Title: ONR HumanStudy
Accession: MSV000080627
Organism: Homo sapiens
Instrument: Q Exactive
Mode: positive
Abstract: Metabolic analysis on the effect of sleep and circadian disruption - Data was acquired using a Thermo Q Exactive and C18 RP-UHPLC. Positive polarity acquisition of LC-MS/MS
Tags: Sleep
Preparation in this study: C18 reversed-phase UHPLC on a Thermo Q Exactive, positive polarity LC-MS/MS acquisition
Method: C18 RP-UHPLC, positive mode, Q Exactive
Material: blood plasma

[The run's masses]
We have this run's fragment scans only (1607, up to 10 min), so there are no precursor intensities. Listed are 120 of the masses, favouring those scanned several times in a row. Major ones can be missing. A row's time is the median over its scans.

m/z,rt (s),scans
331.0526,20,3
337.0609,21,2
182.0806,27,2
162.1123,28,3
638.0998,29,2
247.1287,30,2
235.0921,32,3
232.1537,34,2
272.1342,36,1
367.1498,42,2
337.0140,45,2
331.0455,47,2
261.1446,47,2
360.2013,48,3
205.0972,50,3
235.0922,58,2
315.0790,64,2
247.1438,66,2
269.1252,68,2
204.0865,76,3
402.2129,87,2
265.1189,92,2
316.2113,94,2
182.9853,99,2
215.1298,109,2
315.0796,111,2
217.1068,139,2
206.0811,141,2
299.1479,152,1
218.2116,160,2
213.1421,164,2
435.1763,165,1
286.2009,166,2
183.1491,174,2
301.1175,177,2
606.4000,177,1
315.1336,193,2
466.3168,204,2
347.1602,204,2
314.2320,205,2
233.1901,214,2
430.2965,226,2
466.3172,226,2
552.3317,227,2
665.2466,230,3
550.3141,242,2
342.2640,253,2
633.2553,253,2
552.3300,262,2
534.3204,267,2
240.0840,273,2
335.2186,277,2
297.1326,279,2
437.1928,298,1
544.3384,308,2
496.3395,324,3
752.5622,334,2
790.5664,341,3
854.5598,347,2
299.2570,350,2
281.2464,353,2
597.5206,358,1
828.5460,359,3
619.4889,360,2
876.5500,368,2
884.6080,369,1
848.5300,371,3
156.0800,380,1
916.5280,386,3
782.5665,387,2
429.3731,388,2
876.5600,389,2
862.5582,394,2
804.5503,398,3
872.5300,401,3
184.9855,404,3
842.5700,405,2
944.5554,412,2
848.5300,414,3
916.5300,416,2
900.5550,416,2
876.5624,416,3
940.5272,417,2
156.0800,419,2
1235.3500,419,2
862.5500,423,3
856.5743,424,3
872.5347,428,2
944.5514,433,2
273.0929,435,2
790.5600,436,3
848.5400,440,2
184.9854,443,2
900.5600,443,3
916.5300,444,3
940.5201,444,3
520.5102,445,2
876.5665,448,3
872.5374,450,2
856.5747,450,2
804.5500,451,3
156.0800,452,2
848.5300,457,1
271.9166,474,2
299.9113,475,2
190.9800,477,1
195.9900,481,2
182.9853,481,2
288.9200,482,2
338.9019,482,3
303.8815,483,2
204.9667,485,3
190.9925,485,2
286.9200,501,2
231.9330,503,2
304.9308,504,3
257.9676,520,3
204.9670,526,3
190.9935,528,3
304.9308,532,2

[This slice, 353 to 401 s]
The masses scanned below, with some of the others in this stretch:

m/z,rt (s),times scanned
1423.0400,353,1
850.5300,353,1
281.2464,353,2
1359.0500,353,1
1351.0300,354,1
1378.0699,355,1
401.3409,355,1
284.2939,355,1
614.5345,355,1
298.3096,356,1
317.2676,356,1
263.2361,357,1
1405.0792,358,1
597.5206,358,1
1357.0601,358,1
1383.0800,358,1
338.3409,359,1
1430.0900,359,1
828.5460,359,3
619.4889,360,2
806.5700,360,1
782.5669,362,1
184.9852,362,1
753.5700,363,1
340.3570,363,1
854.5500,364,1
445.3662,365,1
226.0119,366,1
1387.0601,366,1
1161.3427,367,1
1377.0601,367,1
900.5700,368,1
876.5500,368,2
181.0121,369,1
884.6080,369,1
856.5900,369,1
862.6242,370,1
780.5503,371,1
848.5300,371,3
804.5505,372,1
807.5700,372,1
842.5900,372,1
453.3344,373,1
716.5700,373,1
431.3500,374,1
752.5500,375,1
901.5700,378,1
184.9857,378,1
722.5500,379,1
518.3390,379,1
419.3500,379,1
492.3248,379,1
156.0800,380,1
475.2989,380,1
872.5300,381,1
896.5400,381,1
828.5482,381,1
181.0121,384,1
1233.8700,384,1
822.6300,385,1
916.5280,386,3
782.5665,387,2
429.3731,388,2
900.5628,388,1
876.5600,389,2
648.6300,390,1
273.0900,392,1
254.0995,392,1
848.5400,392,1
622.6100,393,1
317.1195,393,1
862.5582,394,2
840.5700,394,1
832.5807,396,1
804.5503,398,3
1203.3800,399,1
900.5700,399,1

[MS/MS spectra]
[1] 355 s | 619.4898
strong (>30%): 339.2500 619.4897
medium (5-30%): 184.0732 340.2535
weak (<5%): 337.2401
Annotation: Ion formula probably C36H68NaO6+.
Annotated peaks: 619.4897: C36H68NaO6+ precursor | 339.2500: C18H36NaO4+

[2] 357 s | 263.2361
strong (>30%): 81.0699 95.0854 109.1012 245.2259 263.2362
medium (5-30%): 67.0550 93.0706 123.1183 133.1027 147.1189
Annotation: Ion formula C18H31O+; adduct and structure open. Likely class: Fatty Acyls.
Annotated peaks: 263.2362: C18H31O+ precursor | 245.2259: C18H29+ (H2O lost) | 109.1012: C8H13+ (C10H18O lost) | 95.0854: C7H11+ (C11H20O lost) | 93.0706: C7H9+ (C11H22O lost) | 81.0699: C6H9+ (C12H22O lost) | 67.0550: C5H7+ (C13H24O lost)

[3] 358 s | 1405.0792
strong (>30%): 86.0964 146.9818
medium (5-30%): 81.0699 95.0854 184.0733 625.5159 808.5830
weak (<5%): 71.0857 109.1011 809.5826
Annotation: By mass alone: 95.0854 C7H11+, 86.0964 C5H12N+, 81.0699 C6H9+.

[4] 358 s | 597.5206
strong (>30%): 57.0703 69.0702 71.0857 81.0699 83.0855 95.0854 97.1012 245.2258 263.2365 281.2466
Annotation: Candidate ion formulas, none certain: C35H69N2O5+, score 0.61; C40H69O3+, score 0.10. If C35H69N2O5+: fragments: 281.2466 C18H33O2+, 263.2365 C18H31O+, 245.2258 C18H29+, 97.1012 C7H13+, 95.0854 C7H11+, 83.0855 C6H11+, 81.0699 C6H9+, 71.0857 C5H11+, 69.0702 C5H9+, 57.0703 C4H9+.

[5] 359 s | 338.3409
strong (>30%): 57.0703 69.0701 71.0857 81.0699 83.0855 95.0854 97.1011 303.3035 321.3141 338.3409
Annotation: C22H44NO+; most likely C22H43NO as [M+H]+. No structure assigned. Likely class: Fatty Acyls.
Annotated peaks: 338.3409: C22H44NO+ precursor | 321.3141: C22H41O+ (NH3 lost) | 303.3035: C22H39+ (H2O + NH3 lost) | 97.1011: C7H13+ | 95.0854: C7H11+ | 83.0855: C6H11+ | 81.0699: C6H9+ | 71.0857: C5H11+ | 69.0701: C5H9+ | 57.0703: C4H9+

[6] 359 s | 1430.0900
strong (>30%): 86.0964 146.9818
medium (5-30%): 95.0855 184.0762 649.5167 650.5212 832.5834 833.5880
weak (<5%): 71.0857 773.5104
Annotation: By mass alone: 95.0855 C7H11+, 86.0964 C5H12N+.

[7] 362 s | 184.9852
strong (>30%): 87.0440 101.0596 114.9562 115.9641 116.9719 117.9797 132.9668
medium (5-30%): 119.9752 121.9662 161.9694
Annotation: Reads as inorganic or metal-containing ion.

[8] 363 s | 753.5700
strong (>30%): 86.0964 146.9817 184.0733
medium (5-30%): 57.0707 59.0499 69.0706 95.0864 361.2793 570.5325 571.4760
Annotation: By mass alone: 95.0864 C7H11+, 86.0964 C5H12N+, 69.0706 C5H9+, 59.0499 C3H7O+, 57.0707 C4H9+.

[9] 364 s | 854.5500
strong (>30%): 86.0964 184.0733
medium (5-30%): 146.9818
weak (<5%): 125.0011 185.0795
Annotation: A weak lead: PC 38:6;O3, C46H80NO11P, [M+H]+.
Annotated peaks: 184.0733: C5H15NO4P+ | 86.0964: C5H12N+

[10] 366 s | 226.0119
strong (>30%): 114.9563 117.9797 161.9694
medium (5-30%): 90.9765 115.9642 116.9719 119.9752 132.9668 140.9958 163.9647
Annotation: Reads as inorganic or metal-containing ion.

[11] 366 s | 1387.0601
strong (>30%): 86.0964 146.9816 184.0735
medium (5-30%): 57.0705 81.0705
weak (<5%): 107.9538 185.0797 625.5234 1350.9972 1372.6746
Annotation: By mass alone: 86.0964 C5H12N+, 81.0705 C6H9+, 57.0705 C4H9+.

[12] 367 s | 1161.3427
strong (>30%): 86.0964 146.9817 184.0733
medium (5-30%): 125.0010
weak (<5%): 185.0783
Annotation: Reads as siloxane background ion. A better scan would help confirm this.

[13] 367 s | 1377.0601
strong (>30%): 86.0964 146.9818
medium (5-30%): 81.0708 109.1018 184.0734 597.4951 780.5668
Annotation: By mass alone: 109.1018 C8H13+, 86.0964 C5H12N+, 81.0708 C6H9+.

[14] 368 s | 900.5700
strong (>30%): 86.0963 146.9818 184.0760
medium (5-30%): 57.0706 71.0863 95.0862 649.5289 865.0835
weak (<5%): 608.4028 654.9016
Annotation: Ion formula probably C49H84NNaO10P+. This ion alone may not settle the call.
Annotated peaks: 608.4028: C32H60NNaO6P+ | 184.0760: C12H10NO+ | 146.9818: C2H5NaO4P+ | 95.0862: C7H11+ | 86.0963: C5H12N+ | 71.0863: C5H11+ | 57.0706: C4H9+

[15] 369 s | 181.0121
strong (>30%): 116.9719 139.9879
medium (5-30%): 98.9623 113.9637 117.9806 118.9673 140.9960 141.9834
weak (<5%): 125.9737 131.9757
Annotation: Reads as inorganic or metal-containing ion.

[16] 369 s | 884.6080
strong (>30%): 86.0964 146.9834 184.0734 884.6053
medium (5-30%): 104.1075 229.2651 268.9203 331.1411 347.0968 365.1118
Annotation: By mass alone: 104.1075 C5H14NO+, 86.0964 C5H12N+.

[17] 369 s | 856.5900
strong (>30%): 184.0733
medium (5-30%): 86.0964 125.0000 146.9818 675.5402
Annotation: Ion formula probably C47H89KNNaO6P+. This ion alone may not settle the call.
Annotated peaks: 146.9818: C2H5NaO4P+ | 86.0964: C5H12N+

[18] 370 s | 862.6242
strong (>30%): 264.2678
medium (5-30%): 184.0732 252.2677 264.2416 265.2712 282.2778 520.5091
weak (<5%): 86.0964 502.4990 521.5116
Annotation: [M+H]+ of Hex2Cer 18:1;O2/16:0, C46H87NO13; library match, given at the level the spectrum supports. Double-bond positions are not determined. (dihexosylceramide).
Annotated peaks: 520.5091: C34H66NO2+ | 502.4990: C34H64NO+ | 282.2778: C18H36NO+ | 264.2678: C18H34N+ | 252.2677: C17H34N+

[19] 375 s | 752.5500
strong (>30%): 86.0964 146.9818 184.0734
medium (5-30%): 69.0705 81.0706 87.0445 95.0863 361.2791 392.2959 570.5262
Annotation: By mass alone: 95.0863 C7H11+, 87.0445 C4H7O2+, 86.0964 C5H12N+, 81.0706 C6H9+, 69.0705 C5H9+.

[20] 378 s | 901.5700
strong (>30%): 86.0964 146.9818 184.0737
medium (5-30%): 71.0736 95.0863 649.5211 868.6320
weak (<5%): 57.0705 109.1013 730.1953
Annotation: By mass alone: 95.0863 C7H11+, 86.0964 C5H12N+.

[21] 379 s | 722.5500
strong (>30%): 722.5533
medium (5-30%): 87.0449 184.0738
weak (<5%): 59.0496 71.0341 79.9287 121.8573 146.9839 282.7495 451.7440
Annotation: By mass alone: 87.0449 C4H7O2+, 59.0496 C3H7O+.

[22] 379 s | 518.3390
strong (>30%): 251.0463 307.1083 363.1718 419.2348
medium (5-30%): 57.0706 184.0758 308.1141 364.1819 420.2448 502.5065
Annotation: Ion formula probably C30H49NO4P+.
Possible structures for C30H45O4P [M+NH4]+ (probability): C=COP(=O)(Oc1ccc(C(C)(C)C)cc1C(C)(C)C)Oc1ccc(C(C)(C)C)cc1C(C)(C)C (in silico) 18% | other 82%
Annotated peaks: 419.2348: C24H36O4P+ (C6H13N lost) | 364.1819: C20H29O4P+• | 363.1718: C20H28O4P+ (C10H21N lost) | 307.1083: C16H20O4P+ | 251.0463: C12H12O4P+ | 184.0758: C12H10NO+ | 57.0706: C4H9+

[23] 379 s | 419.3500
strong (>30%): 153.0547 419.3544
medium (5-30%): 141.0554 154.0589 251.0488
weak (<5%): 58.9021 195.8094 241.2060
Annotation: C27H47O3+; most likely C27H46O3 as [M+H]+. No structure assigned.
Possible structures for C27H46O3 [M+H]+ (probability): CCCCCCCCCCCCCCCCCCCCC1=CC(=O)C=C(OC)C1=O (in silico) 8% | COc1c(O)cc(O)cc1CCC(C)CCCC(C)CCCC(C)CCC=C(C)C 4% | other 88%
Annotated peaks: 419.3544: C27H47O3+ precursor | 153.0547: C8H9O3+ | 141.0554: C7H9O3+

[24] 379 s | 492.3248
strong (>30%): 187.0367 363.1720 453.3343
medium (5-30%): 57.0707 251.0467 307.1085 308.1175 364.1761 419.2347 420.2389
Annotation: Ion formula probably C28H47NO4P+. Some main peaks are unassigned, so the spectrum may be mixed.

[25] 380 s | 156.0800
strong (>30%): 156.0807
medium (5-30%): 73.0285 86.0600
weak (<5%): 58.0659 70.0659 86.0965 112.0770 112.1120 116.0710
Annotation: Unknown.

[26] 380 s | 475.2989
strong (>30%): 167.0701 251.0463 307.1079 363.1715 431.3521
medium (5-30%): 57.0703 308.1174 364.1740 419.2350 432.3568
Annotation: C28H44O4P+; most likely C28H43O4P as [M+H]+. No structure assigned. Likely class: Organic phosphoric acids and derivatives.
Annotated peaks: 419.2350: C24H36O4P+ (C4H8 lost) | 363.1715: C20H28O4P+ (C8H16 lost) | 308.1174: C16H21O4P+• | 307.1079: C16H20O4P+ (C12H24 lost) | 251.0463: C12H12O4P+ | 57.0703: C4H9+

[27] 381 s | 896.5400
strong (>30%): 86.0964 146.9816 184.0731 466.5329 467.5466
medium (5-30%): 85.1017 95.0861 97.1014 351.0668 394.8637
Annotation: By mass alone: 97.1014 C7H13+, 95.0861 C7H11+, 86.0964 C5H12N+, 85.1017 C6H13+.

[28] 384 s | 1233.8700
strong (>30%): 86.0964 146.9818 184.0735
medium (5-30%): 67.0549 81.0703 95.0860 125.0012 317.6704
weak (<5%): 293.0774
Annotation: By mass alone: 95.0860 C7H11+, 86.0964 C5H12N+, 81.0703 C6H9+, 67.0549 C5H7+.

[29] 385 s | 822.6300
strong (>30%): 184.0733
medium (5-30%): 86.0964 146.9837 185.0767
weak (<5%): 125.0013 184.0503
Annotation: Likely the lipid PC O-40:5 (C48H88NO7P, [M+H]+).
Annotated peaks: 184.0733: C5H15NO4P+ | 146.9837: C4H4O4P+ | 86.0964: C5H12N+

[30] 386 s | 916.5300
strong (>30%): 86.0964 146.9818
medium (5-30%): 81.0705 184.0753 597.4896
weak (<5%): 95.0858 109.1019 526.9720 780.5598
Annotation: By mass alone: 86.0964 C5H12N+, 81.0705 C6H9+.

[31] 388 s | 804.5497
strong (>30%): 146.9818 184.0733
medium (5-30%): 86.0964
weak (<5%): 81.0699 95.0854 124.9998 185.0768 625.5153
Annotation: Ion formula probably C44H80NNaO8P+. Likely class: Glycerophospholipids.
Annotated peaks: 146.9818: C2H5NaO4P+ | 86.0964: C5H12N+

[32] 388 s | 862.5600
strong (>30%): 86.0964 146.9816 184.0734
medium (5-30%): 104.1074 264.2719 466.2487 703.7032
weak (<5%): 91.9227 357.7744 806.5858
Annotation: A weak lead: PC 40:8;O2, C48H80NO10P, [M+H]+.
Annotated peaks: 466.2487: C28H37NO3P+ | 184.0734: C5H15NO4P+ | 104.1074: C5H14NO+ | 86.0964: C5H12N+

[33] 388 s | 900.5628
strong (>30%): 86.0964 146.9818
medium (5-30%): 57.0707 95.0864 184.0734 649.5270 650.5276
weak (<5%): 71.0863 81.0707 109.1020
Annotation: By mass alone: 95.0864 C7H11+, 86.0964 C5H12N+, 57.0707 C4H9+.

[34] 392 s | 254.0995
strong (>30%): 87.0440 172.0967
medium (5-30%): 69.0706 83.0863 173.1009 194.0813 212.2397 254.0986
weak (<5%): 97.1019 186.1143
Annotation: [M+Na]+ of C10H17NO5; best candidate, uncertain: 2-[acetyl(2-acetyloxyethyl)amino]ethyl acetate, CC(=O)OCCN(CCOC(C)=O)C(C)=O. Likely class: Carboxylic acids and derivatives.
Possible structures for C10H17NO5 [M+Na]+ (probability): 2-[acetyl(2-acetyloxyethyl)amino]ethyl acetate, CC(=O)OCCN(CCOC(C)=O)C(C)=O 64% | other 36%
Annotated peaks: 254.0986: C10H17NNaO5+ precursor | 194.0813: C10H12NO3+ | 172.0967: C8H14NO3+ (C2H3NaO2 lost) | 87.0440: C4H7O2+ (C6H10NNaO3 lost) | 83.0863: C6H11+ (C4H6NNaO5 lost) | 69.0706: C5H9+ (C5H8NNaO5 lost)

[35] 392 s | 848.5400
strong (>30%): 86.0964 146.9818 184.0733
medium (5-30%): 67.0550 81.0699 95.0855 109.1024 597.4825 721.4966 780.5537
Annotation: Ion formula probably C45H80NNaO10P+. This ion alone may not settle the call.
Annotated peaks: 146.9818: C2H5NaO4P+ | 95.0855: C7H11+ | 86.0964: C5H12N+ | 81.0699: C6H9+ | 67.0550: C5H7+

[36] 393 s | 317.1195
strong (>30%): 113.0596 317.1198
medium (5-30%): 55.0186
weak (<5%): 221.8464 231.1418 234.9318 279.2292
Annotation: Ion formula probably C12H22NaO8+. This ion alone may not settle the call.
Annotated peaks: 317.1198: C12H22NaO8+ precursor | 113.0596: C6H9O2+ | 55.0186: C3H3O+

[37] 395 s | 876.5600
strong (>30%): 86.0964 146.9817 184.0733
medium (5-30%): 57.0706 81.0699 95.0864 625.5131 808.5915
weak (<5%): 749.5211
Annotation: By mass alone: 95.0864 C7H11+, 86.0964 C5H12N+, 81.0699 C6H9+, 57.0706 C4H9+.

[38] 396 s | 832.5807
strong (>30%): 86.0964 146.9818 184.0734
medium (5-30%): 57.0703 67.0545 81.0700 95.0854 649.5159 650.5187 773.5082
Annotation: C46H84NNaO8P+; most likely C46H84NO8P as [M+Na]+. No structure assigned. Likely class: Glycerophospholipids.
Annotated peaks: 773.5082: C43H75NaO8P+ (C3H9N lost) | 146.9818: C2H5NaO4P+ | 95.0854: C7H11+ | 86.0964: C5H12N+ | 81.0700: C6H9+ | 67.0545: C5H7+ | 57.0703: C4H9+

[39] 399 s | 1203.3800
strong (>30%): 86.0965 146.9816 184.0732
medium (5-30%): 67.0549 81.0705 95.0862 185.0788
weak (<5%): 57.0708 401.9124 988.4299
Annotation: By mass alone: 95.0862 C7H11+, 86.0965 C5H12N+, 81.0705 C6H9+, 67.0549 C5H7+.

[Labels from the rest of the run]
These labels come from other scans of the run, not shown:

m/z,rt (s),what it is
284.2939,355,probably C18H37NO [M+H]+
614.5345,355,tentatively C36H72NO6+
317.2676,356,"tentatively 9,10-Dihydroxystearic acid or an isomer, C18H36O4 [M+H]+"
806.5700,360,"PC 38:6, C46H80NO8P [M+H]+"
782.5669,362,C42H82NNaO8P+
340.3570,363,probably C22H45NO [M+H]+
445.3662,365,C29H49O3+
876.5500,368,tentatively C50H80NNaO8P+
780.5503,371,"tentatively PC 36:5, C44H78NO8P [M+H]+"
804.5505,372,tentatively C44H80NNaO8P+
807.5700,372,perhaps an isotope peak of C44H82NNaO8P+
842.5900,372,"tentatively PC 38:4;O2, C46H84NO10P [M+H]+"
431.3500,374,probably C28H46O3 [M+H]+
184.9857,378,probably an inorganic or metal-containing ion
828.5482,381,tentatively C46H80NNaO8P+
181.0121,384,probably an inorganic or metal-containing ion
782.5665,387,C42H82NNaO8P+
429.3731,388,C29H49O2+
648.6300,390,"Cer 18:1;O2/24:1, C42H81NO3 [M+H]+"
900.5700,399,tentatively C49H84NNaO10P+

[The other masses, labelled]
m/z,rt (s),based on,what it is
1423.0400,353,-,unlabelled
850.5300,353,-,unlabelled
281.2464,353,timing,"probably [M+H-2H2O]+ of the molecule that gives 317.2676 (tentatively 9,10-Dihydroxystearic acid or an isomer)"
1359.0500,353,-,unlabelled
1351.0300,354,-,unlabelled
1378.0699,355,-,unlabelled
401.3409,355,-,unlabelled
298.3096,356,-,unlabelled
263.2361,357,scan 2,C18H31O+
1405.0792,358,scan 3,unlabelled
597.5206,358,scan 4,unlabelled
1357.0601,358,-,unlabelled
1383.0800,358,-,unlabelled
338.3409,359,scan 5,probably C22H43NO [M+H]+
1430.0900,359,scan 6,unlabelled
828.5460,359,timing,probably [M+Na]+ of the molecule that gives 806.5700 (PC 38:6)
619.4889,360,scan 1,tentatively C36H68NaO6+
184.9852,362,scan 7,probably an inorganic or metal-containing ion
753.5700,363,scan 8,unlabelled
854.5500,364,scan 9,"tentatively PC 38:6;O3, C46H80NO11P [M+H]+"
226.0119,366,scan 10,probably an inorganic or metal-containing ion
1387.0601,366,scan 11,unlabelled
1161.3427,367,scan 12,probably a siloxane background ion
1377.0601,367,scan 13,unlabelled
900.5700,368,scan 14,tentatively C49H84NNaO10P+
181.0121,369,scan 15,probably an inorganic or metal-containing ion
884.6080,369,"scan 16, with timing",probably [M+Na]+ of the molecule that gives 862.6242 (putatively Hex2Cer 18:1;O2/16:0)
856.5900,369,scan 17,tentatively C47H89KNNaO6P+
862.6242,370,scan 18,"putatively Hex2Cer 18:1;O2/16:0, C46H87NO13 [M+H]+"
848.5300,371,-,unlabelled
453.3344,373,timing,probably [M+Na]+ of the molecule that gives 431.3500 (C28H46O3)
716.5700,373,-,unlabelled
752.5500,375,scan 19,unlabelled
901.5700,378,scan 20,unlabelled
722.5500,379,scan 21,unlabelled
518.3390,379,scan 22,tentatively C30H49NO4P+
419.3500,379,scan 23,probably C27H46O3 [M+H]+
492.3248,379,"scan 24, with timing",probably [M+NH4]+ of the molecule that gives 475.2989 (C28H43O4P)
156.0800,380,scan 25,unlabelled
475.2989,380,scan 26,probably C28H43O4P [M+H]+
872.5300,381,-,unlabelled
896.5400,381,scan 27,unlabelled
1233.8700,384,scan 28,unlabelled
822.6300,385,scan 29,"likely PC O-40:5, C48H88NO7P [M+H]+"
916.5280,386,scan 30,unlabelled
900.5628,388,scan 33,unlabelled
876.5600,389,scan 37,unlabelled
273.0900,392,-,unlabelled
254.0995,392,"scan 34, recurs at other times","tentatively 2-[acetyl(2-acetyloxyethyl)amino]ethyl acetate, C10H17NO5 [M+Na]+, usually a lab contaminant (perhaps background, or a peak's tail)"
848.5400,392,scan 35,tentatively C45H80NNaO10P+
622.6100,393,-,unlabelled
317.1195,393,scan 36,tentatively C12H22NaO8+
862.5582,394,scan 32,"tentatively PC 40:8;O2, C48H80NO10P [M+H]+"
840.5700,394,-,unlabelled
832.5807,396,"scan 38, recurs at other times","probably C46H84NO8P [M+Na]+ (perhaps background, or a peak's tail)"
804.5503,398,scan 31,tentatively C44H80NNaO8P+
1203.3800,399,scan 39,unlabelled

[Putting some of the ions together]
- At 356 s, 2 masses probably come from one molecule, tentatively 9,10-Dihydroxystearic acid or an isomer (C18H36O4): 317.2676 [M+H]+ and 281.2464 [M+H-2H2O]+.
- At 360 s, 2 masses probably come from one molecule, PC 38:6 (C46H80NO8P): 806.5700 [M+H]+ and 828.5460 [M+Na]+.
- At 370 s, 2 masses probably come from one molecule, putatively Hex2Cer 18:1;O2/16:0 (C46H87NO13): 862.6242 [M+H]+ and 884.6080 [M+Na]+.
- At 374 s, 2 masses probably come from one molecule, C28H46O3: 431.3500 [M+H]+ and 453.3344 [M+Na]+.
- At 380 s, 2 masses probably come from one molecule, C28H43O4P: 475.2989 [M+H]+ and 492.3248 [M+NH4]+.